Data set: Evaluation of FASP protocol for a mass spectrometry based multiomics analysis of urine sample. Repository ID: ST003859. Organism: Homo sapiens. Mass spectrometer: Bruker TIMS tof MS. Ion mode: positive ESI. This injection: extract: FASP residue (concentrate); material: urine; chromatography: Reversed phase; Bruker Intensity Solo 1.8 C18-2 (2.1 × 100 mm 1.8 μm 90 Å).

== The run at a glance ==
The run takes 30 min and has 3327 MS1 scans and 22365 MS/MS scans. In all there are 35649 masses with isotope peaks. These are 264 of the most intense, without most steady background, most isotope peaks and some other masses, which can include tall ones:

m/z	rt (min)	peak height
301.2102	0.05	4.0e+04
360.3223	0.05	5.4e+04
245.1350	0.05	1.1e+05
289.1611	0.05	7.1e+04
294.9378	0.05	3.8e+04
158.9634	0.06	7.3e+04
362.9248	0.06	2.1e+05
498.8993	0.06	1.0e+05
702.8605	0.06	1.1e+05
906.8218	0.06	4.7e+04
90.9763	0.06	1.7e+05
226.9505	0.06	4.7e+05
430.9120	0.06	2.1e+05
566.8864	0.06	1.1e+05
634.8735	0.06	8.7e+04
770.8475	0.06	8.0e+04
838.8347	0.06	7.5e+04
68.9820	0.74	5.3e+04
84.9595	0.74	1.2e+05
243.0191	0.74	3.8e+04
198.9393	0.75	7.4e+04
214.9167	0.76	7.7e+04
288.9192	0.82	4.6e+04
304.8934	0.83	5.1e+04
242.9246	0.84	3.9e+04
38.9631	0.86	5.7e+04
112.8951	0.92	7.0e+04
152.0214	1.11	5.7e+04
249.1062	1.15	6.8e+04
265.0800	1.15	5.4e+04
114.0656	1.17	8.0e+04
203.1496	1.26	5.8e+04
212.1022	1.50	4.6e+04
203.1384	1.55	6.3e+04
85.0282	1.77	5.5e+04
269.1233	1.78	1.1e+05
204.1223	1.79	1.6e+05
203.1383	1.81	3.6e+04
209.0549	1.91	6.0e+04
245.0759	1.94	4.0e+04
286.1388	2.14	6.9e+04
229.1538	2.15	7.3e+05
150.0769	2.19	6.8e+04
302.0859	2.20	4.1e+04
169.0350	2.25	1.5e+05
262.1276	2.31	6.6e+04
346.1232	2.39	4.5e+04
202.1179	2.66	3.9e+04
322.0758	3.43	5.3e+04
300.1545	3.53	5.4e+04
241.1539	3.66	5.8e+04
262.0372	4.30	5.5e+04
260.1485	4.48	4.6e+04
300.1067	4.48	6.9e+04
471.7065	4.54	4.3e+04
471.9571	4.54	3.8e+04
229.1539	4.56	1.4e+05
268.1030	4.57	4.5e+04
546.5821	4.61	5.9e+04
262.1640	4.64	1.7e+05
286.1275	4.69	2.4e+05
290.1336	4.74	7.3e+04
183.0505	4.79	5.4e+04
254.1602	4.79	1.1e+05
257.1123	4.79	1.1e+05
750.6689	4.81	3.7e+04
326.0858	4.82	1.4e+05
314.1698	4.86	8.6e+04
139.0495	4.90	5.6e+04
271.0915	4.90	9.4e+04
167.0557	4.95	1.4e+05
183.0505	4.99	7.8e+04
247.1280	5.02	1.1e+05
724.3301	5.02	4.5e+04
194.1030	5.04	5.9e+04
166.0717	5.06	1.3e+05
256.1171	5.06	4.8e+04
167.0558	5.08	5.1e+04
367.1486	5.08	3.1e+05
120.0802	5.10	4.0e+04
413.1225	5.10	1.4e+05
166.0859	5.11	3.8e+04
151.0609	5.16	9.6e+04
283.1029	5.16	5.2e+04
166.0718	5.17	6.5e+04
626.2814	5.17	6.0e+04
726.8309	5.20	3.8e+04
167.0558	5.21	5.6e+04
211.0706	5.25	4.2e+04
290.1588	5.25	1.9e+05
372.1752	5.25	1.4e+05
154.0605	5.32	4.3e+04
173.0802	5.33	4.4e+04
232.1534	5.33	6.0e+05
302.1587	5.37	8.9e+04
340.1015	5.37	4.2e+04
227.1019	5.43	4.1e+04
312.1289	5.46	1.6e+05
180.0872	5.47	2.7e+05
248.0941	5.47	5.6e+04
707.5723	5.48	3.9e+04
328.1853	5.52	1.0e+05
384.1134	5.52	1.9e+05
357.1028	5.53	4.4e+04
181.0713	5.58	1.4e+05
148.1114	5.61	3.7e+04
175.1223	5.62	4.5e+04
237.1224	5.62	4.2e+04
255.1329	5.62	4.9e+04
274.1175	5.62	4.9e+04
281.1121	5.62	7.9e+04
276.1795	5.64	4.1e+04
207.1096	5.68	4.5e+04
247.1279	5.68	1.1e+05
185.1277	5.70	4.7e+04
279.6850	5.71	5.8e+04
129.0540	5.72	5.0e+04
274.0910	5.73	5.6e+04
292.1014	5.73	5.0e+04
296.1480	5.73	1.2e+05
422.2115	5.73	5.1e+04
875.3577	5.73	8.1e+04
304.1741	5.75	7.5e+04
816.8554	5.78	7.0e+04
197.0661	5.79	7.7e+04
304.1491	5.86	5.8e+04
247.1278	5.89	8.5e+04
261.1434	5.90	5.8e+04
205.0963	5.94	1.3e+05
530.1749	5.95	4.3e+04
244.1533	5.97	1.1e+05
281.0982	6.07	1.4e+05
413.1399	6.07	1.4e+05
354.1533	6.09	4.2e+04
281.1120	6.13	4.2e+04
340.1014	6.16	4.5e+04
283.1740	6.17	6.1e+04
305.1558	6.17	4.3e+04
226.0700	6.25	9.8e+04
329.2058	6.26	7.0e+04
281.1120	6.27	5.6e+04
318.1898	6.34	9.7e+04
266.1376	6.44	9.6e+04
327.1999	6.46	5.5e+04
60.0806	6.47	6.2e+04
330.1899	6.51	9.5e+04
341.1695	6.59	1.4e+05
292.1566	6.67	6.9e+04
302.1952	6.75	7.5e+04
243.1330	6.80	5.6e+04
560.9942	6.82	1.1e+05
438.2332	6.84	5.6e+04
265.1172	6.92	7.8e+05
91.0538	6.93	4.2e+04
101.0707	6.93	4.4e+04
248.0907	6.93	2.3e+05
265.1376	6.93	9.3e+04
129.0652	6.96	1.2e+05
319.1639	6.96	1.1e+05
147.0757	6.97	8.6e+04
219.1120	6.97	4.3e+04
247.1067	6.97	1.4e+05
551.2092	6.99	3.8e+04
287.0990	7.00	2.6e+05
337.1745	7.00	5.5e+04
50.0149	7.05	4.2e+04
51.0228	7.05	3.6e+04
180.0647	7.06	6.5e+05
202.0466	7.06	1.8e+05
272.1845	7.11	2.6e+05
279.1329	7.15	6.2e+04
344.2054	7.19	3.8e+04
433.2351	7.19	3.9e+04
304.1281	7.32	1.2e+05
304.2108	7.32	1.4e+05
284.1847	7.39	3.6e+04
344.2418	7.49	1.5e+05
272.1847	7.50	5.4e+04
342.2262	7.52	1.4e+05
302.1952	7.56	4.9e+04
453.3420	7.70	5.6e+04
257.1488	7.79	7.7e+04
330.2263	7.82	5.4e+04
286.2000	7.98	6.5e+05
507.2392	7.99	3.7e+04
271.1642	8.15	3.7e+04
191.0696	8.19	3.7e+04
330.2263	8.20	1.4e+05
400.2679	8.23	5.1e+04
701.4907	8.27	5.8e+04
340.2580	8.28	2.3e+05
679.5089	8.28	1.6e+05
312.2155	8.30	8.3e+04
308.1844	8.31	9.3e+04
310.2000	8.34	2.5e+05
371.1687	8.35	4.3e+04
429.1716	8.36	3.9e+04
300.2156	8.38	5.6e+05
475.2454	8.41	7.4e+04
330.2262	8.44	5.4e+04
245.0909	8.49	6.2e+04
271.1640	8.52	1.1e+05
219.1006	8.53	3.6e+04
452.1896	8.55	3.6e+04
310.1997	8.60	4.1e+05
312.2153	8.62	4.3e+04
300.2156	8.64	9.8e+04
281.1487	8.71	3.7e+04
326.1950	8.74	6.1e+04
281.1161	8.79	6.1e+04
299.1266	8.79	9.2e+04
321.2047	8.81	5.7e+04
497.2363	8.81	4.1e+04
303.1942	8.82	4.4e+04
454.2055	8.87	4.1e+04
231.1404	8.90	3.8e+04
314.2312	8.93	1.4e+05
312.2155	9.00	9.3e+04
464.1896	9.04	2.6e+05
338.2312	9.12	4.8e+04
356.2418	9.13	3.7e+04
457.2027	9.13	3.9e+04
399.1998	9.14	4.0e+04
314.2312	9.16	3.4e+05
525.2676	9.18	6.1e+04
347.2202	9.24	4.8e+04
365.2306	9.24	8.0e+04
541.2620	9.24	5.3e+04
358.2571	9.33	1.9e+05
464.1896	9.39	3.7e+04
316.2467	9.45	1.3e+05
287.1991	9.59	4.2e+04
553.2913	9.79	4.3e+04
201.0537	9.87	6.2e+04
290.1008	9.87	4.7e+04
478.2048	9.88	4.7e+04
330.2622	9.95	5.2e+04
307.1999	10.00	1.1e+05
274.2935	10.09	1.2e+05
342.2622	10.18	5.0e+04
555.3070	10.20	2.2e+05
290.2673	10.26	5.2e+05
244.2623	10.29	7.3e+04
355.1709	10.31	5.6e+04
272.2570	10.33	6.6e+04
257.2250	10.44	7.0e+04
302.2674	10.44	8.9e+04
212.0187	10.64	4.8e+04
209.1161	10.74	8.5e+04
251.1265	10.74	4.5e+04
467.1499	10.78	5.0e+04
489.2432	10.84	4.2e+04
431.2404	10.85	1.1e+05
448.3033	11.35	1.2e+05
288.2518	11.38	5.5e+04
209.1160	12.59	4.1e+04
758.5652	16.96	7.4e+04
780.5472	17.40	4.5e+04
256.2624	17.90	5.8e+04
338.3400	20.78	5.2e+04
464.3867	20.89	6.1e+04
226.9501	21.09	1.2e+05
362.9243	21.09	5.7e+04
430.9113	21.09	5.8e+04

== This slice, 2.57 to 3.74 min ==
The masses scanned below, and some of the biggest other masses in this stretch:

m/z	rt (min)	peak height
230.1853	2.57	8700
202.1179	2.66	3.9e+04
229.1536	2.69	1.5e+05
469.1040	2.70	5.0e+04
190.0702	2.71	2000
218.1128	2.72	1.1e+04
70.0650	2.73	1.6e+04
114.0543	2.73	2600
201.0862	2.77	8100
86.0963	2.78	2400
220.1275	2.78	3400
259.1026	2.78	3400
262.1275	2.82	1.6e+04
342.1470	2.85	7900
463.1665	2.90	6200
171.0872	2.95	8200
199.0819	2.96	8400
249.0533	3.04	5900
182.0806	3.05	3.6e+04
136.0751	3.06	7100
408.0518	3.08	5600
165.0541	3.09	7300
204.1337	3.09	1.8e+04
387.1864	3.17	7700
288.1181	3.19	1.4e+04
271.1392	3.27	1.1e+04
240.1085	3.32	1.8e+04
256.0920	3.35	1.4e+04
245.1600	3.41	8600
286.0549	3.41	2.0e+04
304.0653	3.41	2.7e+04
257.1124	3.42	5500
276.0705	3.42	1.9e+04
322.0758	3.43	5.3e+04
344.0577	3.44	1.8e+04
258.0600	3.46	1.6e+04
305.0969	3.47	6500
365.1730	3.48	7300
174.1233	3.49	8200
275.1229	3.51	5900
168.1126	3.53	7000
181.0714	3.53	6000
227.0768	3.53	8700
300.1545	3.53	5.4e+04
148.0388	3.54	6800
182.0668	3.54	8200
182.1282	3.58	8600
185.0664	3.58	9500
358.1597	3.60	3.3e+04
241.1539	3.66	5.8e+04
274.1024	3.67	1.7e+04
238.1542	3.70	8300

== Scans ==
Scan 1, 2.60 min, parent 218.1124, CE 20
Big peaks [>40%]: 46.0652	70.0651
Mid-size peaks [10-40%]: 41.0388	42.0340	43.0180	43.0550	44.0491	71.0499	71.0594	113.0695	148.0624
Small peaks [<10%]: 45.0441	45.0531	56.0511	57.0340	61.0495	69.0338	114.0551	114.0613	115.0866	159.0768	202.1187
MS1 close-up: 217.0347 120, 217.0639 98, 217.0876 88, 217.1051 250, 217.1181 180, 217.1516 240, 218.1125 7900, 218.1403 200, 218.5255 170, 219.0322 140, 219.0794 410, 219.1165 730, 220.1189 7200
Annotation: Likely Acetylcitrulline, CC(=O)NC(CCCNC(N)=O)C(=O)O (C8H15N3O4, [M+H]+). Likely class: Carboxylic acids and derivatives.
Peak assignments: 41.0388 C3H5+ | 42.0340 C2H4N+ | 43.0180 C2H3O+ | 43.0550 C3H7+ | 44.0491 C2H6N+ | 46.0652 C2H8N+ | 57.0340 C3H5O+ | 69.0338 C4H5O+ | 70.0651 C4H8N+ | 71.0594 C3H7N2+ | 114.0551 C5H8NO2+ | 115.0866 C5H11N2O+ | 148.0624 C8H8N2O+•
Chance of each structure for C8H15N3O4 [M+H]+: Acetylcitrulline, CC(=O)NC(CCCNC(N)=O)C(=O)O (71%) | none of these (29%)

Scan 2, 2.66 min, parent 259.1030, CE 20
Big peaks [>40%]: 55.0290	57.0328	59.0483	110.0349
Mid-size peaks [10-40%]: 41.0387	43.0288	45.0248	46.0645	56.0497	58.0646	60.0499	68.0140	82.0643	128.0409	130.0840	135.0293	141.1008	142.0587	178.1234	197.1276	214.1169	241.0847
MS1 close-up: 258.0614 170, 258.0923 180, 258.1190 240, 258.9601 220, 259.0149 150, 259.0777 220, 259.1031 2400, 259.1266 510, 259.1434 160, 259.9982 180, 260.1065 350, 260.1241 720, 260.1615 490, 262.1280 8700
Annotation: [M+H]+ of C9H14N4O5; best candidate, uncertain: Acadesine, NC(=O)c1ncn(C2OC(CO)C(O)C2O)c1N.
Peak assignments: 41.0387 C3H5+ | 46.0645 C2H8N+ | 55.0290 C2H3N2+ | 56.0497 C3H6N+ | 57.0328 C3H5O+ | 58.0646 C3H8N+ | 59.0483 C3H7O+ | 82.0643 C5H8N+ | 110.0349 C4H4N3O+ | 141.1008 C7H13N2O+
Chance of each structure for C9H14N4O5 [M+H]+: Acadesine, NC(=O)c1ncn(C2OC(CO)C(O)C2O)c1N (62%) | none of these (38%)

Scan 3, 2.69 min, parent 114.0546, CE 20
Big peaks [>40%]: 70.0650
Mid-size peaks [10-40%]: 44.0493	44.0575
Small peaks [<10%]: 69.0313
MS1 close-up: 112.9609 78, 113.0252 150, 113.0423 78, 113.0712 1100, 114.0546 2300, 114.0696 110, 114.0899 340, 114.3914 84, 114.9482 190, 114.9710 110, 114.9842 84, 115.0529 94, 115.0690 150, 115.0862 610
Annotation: Composition C5H8NO2+; not identified further.
Peak assignments: 44.0493 C2H6N+ | 70.0650 C4H8N+

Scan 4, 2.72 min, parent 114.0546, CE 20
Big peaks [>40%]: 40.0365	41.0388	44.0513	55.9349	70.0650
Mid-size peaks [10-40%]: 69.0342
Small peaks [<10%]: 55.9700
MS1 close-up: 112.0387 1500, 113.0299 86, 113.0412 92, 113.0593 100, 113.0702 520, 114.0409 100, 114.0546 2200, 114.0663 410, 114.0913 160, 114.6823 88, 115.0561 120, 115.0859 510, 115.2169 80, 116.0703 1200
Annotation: Composition C5H8NO2+; not identified further.
Peak assignments: 41.0388 C3H5+ | 69.0342 C4H5O+ | 70.0650 C4H8N+

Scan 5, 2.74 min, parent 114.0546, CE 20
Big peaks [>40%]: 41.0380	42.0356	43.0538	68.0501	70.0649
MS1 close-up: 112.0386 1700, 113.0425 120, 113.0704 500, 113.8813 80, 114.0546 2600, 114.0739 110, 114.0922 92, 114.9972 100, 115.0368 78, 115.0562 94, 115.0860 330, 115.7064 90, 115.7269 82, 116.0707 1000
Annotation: Composition C5H8NO2+; not identified further.
Peak assignments: 41.0380 C3H5+ | 43.0538 C3H7+ | 68.0501 C4H6N+ | 70.0649 C4H8N+

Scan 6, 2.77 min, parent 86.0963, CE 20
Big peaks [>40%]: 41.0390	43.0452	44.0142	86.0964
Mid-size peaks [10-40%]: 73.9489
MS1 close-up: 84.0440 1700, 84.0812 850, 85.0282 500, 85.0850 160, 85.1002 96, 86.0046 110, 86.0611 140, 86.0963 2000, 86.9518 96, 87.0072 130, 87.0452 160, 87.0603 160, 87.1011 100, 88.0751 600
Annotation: Ion formula probably C5H12N+.

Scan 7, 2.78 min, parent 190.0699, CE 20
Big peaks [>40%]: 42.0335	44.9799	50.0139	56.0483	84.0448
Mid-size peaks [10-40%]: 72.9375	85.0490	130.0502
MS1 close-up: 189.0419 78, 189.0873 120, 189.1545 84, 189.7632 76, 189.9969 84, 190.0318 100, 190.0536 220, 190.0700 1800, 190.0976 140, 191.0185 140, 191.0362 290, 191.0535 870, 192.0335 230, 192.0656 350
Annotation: Ion C7H12NO5+, likely [M+H]+ of C7H11NO5; structure open. Likely class: Carboxylic acids and derivatives.
Peak assignments: 42.0335 C2H4N+ | 56.0483 C3H6N+ | 84.0448 C4H6NO+ | 130.0502 C5H8NO3+
Chance of each structure for C7H11NO5 [M+H]+: N-acetyl-dl-glutamic acid, CC(=O)NC(CCC(=O)O)C(=O)O (47%) | none of these (53%)

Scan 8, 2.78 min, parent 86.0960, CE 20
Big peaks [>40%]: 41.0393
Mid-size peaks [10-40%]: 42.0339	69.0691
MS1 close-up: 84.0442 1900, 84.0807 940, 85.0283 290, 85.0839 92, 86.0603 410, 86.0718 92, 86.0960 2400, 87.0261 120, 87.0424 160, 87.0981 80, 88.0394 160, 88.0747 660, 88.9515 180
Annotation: Ion C5H12N+, likely [M+H]+ of C5H11N; structure open.
Peak assignments: 41.0393 C3H5+ | 42.0339 C2H4N+ | 69.0691 C5H9+
Chance of each structure for C5H11N [M+H]+: Cyclopentylamine, NC1CCCC1 (12%) | 2-Methylpyrrolidine, CC1CCCN1 (7%) | Piperidine, C1CCNCC1 (6%) | none of these (75%)

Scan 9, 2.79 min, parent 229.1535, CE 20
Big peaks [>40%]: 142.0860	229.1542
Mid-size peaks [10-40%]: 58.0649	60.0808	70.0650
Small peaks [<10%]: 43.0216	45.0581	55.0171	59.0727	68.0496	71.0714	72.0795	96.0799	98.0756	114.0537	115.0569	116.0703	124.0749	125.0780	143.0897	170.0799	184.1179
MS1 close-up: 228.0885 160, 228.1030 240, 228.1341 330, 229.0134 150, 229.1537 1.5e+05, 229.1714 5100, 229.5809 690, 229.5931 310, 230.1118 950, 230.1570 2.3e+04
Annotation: [M]+ of C11H21N2O3; best candidate, uncertain: Tmap, CC(C(=O)N1CCCC1C(=O)[O-])[N+](C)(C)C. Likely class: Carboxylic acids and derivatives.
Peak assignments: 58.0649 C3H8N+ | 60.0808 C3H10N+ | 70.0650 C4H8N+ | 114.0537 C5H8NO2+ | 124.0749 C7H10NO+ | 142.0860 C7H12NO2+ | 170.0799 C8H12NO3+ | 229.1542 C11H21N2O3+ precursor
Chance of each structure for C11H20N2O3 [M]+: Tmap, CC(C(=O)N1CCCC1C(=O)[O-])[N+](C)(C)C (70%) | none of these (30%)

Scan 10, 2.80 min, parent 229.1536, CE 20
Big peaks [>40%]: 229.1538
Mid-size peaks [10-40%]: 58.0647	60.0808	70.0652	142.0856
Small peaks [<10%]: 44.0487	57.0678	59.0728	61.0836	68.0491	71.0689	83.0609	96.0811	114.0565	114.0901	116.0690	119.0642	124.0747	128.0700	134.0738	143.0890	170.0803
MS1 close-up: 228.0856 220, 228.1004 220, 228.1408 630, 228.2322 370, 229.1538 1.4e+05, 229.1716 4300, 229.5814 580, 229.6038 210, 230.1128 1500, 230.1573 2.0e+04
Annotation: [M]+ of C11H21N2O3; best candidate, uncertain: Tmap, CC(C(=O)N1CCCC1C(=O)[O-])[N+](C)(C)C. Likely class: Carboxylic acids and derivatives.
Peak assignments: 58.0647 C3H8N+ | 60.0808 C3H10N+ | 68.0491 C4H6N+ | 70.0652 C4H8N+ | 114.0901 C6H12NO+ | 142.0856 C7H12NO2+ | 170.0803 C8H12NO3+ | 229.1538 C11H21N2O3+ precursor
Chance of each structure for C11H20N2O3 [M]+: Tmap, CC(C(=O)N1CCCC1C(=O)[O-])[N+](C)(C)C (69%) | none of these (31%)

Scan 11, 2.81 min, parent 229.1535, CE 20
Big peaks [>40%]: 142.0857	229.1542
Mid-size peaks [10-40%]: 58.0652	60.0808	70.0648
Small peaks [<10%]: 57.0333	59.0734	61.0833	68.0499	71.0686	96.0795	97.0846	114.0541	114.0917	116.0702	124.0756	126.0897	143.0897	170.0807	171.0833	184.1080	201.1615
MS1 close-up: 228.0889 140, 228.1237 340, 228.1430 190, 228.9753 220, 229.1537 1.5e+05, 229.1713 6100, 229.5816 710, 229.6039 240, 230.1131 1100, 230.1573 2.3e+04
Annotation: [M]+ of C11H21N2O3; best candidate, uncertain: Tmap, CC(C(=O)N1CCCC1C(=O)[O-])[N+](C)(C)C. Likely class: Carboxylic acids and derivatives.
Peak assignments: 58.0652 C3H8N+ | 60.0808 C3H10N+ | 70.0648 C4H8N+ | 114.0541 C5H8NO2+ | 124.0756 C7H10NO+ | 142.0857 C7H12NO2+ | 170.0807 C8H12NO3+ | 229.1542 C11H21N2O3+ precursor
Chance of each structure for C11H20N2O3 [M]+: Tmap, CC(C(=O)N1CCCC1C(=O)[O-])[N+](C)(C)C (70%) | none of these (30%)

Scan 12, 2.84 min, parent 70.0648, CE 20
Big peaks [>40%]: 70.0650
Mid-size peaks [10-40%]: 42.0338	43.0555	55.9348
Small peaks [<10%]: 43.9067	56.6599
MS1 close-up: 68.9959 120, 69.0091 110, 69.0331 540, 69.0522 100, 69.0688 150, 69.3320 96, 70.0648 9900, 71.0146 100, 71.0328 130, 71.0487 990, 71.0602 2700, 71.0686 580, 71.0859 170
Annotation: Ion formula probably C4H8N+. May be an in-source fragment.

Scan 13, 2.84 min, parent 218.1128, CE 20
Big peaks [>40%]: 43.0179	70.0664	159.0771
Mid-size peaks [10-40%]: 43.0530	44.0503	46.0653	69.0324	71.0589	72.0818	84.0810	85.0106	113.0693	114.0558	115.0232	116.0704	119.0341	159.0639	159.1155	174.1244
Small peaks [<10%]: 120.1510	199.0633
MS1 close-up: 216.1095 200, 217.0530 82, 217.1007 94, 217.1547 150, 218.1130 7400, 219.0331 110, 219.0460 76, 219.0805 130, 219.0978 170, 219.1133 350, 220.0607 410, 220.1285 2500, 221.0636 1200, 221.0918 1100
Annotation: Ion formula probably C8H16N3O4+. This scan alone may not settle the call.

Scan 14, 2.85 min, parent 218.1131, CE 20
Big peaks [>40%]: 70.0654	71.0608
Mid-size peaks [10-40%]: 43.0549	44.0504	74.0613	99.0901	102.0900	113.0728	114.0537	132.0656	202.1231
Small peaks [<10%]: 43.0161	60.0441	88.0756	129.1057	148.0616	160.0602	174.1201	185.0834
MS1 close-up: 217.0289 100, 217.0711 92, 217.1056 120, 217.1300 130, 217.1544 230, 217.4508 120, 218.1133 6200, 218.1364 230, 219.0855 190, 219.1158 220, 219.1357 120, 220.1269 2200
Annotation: Tentatively Acetylcitrulline, CC(=O)NC(CCCNC(N)=O)C(=O)O or a related isomer (C8H15N3O4, [M+H]+). Likely class: Carboxylic acids and derivatives.
Peak assignments: 43.0549 C3H7+ | 60.0441 C2H6NO+ | 70.0654 C4H8N+ | 71.0608 C3H7N2+ | 102.0900 C5H12NO+ | 114.0537 C5H8NO2+ | 132.0656 C5H10NO3+ | 160.0602 C6H10NO4+
Chance of each structure for C8H15N3O4 [M+H]+: Acetylcitrulline, CC(=O)NC(CCCNC(N)=O)C(=O)O (44%) | none of these (56%)

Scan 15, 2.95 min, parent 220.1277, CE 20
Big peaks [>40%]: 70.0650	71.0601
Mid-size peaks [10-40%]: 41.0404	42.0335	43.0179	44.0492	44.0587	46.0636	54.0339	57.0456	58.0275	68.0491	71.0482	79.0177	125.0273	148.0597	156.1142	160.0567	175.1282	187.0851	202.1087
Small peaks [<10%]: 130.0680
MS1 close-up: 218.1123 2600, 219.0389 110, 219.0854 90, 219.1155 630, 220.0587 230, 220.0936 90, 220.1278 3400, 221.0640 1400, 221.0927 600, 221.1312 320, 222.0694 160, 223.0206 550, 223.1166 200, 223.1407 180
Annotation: Ion formula probably C8H18N3O4+. Another ion of the same compound would help confirm this.
Peak assignments: 42.0335 C2H4N+ | 43.0179 C2H3O+ | 44.0492 C2H6N+ | 54.0339 C3H4N+ | 68.0491 C4H6N+ | 70.0650 C4H8N+ | 71.0482 C4H7O+ | 71.0601 C3H7N2+ | 79.0177 C5H3O+ | 148.0597 C5H10NO4+

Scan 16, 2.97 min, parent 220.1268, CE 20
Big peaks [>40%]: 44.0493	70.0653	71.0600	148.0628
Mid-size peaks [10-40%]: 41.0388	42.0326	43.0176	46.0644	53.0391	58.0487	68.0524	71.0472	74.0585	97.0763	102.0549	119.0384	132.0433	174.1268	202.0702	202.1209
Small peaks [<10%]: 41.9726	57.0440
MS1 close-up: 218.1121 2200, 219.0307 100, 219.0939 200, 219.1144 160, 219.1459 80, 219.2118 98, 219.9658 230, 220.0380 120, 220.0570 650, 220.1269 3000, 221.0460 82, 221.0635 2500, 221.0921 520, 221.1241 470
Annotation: Fragments with one fitting formula: 57.0440 C2H5N2+, 46.0644 C2H8N+.

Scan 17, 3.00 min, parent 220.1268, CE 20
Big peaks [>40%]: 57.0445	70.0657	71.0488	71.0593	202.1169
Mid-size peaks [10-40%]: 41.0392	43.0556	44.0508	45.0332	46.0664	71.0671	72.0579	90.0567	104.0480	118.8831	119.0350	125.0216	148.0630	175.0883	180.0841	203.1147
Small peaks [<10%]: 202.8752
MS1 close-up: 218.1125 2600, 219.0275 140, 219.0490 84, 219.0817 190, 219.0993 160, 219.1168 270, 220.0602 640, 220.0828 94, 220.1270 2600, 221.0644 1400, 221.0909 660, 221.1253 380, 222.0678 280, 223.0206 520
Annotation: Mass differences fit H2O to 202.1169.

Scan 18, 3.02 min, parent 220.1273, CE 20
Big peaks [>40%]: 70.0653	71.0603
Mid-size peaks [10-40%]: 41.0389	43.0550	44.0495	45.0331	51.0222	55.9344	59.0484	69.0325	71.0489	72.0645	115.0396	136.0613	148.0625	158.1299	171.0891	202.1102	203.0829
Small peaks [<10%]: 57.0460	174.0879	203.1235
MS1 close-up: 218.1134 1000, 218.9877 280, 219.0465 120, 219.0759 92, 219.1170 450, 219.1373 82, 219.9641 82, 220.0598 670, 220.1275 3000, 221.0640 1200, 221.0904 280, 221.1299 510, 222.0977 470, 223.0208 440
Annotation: Ion formula probably C8H18N3O4+. Another ion of the same compound would help confirm this.
Peak assignments: 41.0389 C3H5+ | 43.0550 C3H7+ | 44.0495 C2H6N+ | 45.0331 C2H5O+ | 51.0222 C4H3+ | 59.0484 C3H7O+ | 69.0325 C4H5O+ | 70.0653 C4H8N+ | 71.0489 C4H7O+ | 71.0603 C3H7N2+ | 148.0625 C8H8N2O+•

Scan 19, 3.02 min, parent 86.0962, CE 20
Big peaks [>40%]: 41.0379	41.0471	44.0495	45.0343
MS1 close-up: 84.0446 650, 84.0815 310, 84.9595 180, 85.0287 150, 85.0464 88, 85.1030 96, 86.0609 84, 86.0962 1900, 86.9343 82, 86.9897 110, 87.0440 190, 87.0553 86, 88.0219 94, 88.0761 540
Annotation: Ion formula probably C5H12N+. Much of the strong signal is not assigned to this ion.

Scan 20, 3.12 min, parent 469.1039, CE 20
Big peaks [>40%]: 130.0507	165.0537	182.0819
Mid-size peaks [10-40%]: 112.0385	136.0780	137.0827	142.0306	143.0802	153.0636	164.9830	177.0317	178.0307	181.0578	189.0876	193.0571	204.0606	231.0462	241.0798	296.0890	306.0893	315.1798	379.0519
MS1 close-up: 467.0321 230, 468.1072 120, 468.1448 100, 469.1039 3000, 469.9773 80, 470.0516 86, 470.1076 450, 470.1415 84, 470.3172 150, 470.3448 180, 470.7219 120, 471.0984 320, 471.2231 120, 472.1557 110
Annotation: Fragments with one fitting formula: 112.0385 C5H6NO2+.

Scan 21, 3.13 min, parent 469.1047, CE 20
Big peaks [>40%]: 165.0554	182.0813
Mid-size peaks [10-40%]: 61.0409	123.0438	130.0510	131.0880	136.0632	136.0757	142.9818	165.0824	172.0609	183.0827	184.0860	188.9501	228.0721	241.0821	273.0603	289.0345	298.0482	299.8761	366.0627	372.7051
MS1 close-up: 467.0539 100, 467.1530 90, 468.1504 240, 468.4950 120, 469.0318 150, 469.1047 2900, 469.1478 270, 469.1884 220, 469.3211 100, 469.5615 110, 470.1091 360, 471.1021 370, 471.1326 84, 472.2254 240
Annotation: Fragments with one fitting formula: 172.0609 C8H6N5+, 136.0757 C8H10NO+, 123.0438 C7H7O2+.

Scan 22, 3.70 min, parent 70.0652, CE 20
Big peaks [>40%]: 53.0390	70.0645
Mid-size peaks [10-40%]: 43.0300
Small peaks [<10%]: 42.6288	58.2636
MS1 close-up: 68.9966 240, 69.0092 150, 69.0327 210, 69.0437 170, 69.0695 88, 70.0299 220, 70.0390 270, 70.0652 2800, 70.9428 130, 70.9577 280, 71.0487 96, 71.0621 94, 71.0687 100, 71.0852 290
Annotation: Composition C4H8N+; not identified further. May be an in-source fragment.

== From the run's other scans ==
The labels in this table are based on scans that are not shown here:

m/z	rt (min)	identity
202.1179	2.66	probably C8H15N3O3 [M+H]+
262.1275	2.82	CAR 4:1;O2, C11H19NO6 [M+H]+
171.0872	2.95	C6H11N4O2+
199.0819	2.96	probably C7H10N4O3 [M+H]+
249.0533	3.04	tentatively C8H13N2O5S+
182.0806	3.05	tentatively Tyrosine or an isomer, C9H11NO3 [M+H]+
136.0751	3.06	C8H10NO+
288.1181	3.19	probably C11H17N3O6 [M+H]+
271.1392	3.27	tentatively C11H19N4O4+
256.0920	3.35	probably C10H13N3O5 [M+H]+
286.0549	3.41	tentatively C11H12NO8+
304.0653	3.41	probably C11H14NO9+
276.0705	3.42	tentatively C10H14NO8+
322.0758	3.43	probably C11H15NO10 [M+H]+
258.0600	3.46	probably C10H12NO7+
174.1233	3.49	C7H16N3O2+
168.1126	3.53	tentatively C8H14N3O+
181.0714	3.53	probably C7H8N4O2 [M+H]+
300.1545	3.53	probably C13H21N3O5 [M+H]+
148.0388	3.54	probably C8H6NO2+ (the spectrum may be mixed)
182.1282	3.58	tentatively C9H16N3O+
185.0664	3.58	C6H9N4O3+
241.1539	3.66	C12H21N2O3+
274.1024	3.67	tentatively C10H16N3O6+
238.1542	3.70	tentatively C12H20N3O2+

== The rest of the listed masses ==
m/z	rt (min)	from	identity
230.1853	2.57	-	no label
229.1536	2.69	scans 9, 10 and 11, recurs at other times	tentatively Tmap, C11H21N2O3 [M]+ (perhaps background, or a peak's tail)
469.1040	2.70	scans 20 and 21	no label
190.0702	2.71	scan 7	probably C7H11NO5 [M+H]+
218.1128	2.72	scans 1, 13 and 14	likely Acetylcitrulline, C8H15N3O4 [M+H]+
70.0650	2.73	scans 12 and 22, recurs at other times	tentatively C4H8N+ (perhaps background, or a peak's tail)
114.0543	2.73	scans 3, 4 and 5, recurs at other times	C5H8NO2+ (perhaps background, or a peak's tail)
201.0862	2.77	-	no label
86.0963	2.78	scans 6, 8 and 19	probably C5H11N [M+H]+
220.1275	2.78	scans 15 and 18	tentatively C8H18N3O4+
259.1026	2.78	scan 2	tentatively Acadesine, C9H14N4O5 [M+H]+
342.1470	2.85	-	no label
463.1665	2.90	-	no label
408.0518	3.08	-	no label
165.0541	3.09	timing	probably [M+H-NH3]+ of the molecule that gives 182.0806 (tentatively Tyrosine or an isomer)
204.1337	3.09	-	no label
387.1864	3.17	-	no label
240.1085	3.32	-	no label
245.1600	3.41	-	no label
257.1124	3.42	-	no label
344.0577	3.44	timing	probably [M+Na]+ of the molecule that gives 322.0758 (C11H15NO10)
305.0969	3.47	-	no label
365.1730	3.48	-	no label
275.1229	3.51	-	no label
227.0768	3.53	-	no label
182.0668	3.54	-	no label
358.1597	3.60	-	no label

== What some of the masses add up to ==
- At 3.05 min, 2 masses probably come from one molecule, tentatively Tyrosine or an isomer (C9H11NO3): 182.0806 [M+H]+ and 165.0541 [M+H-NH3]+.
- At 3.43 min, 2 masses probably come from one molecule, C11H15NO10: 322.0758 [M+H]+ and 344.0577 [M+Na]+.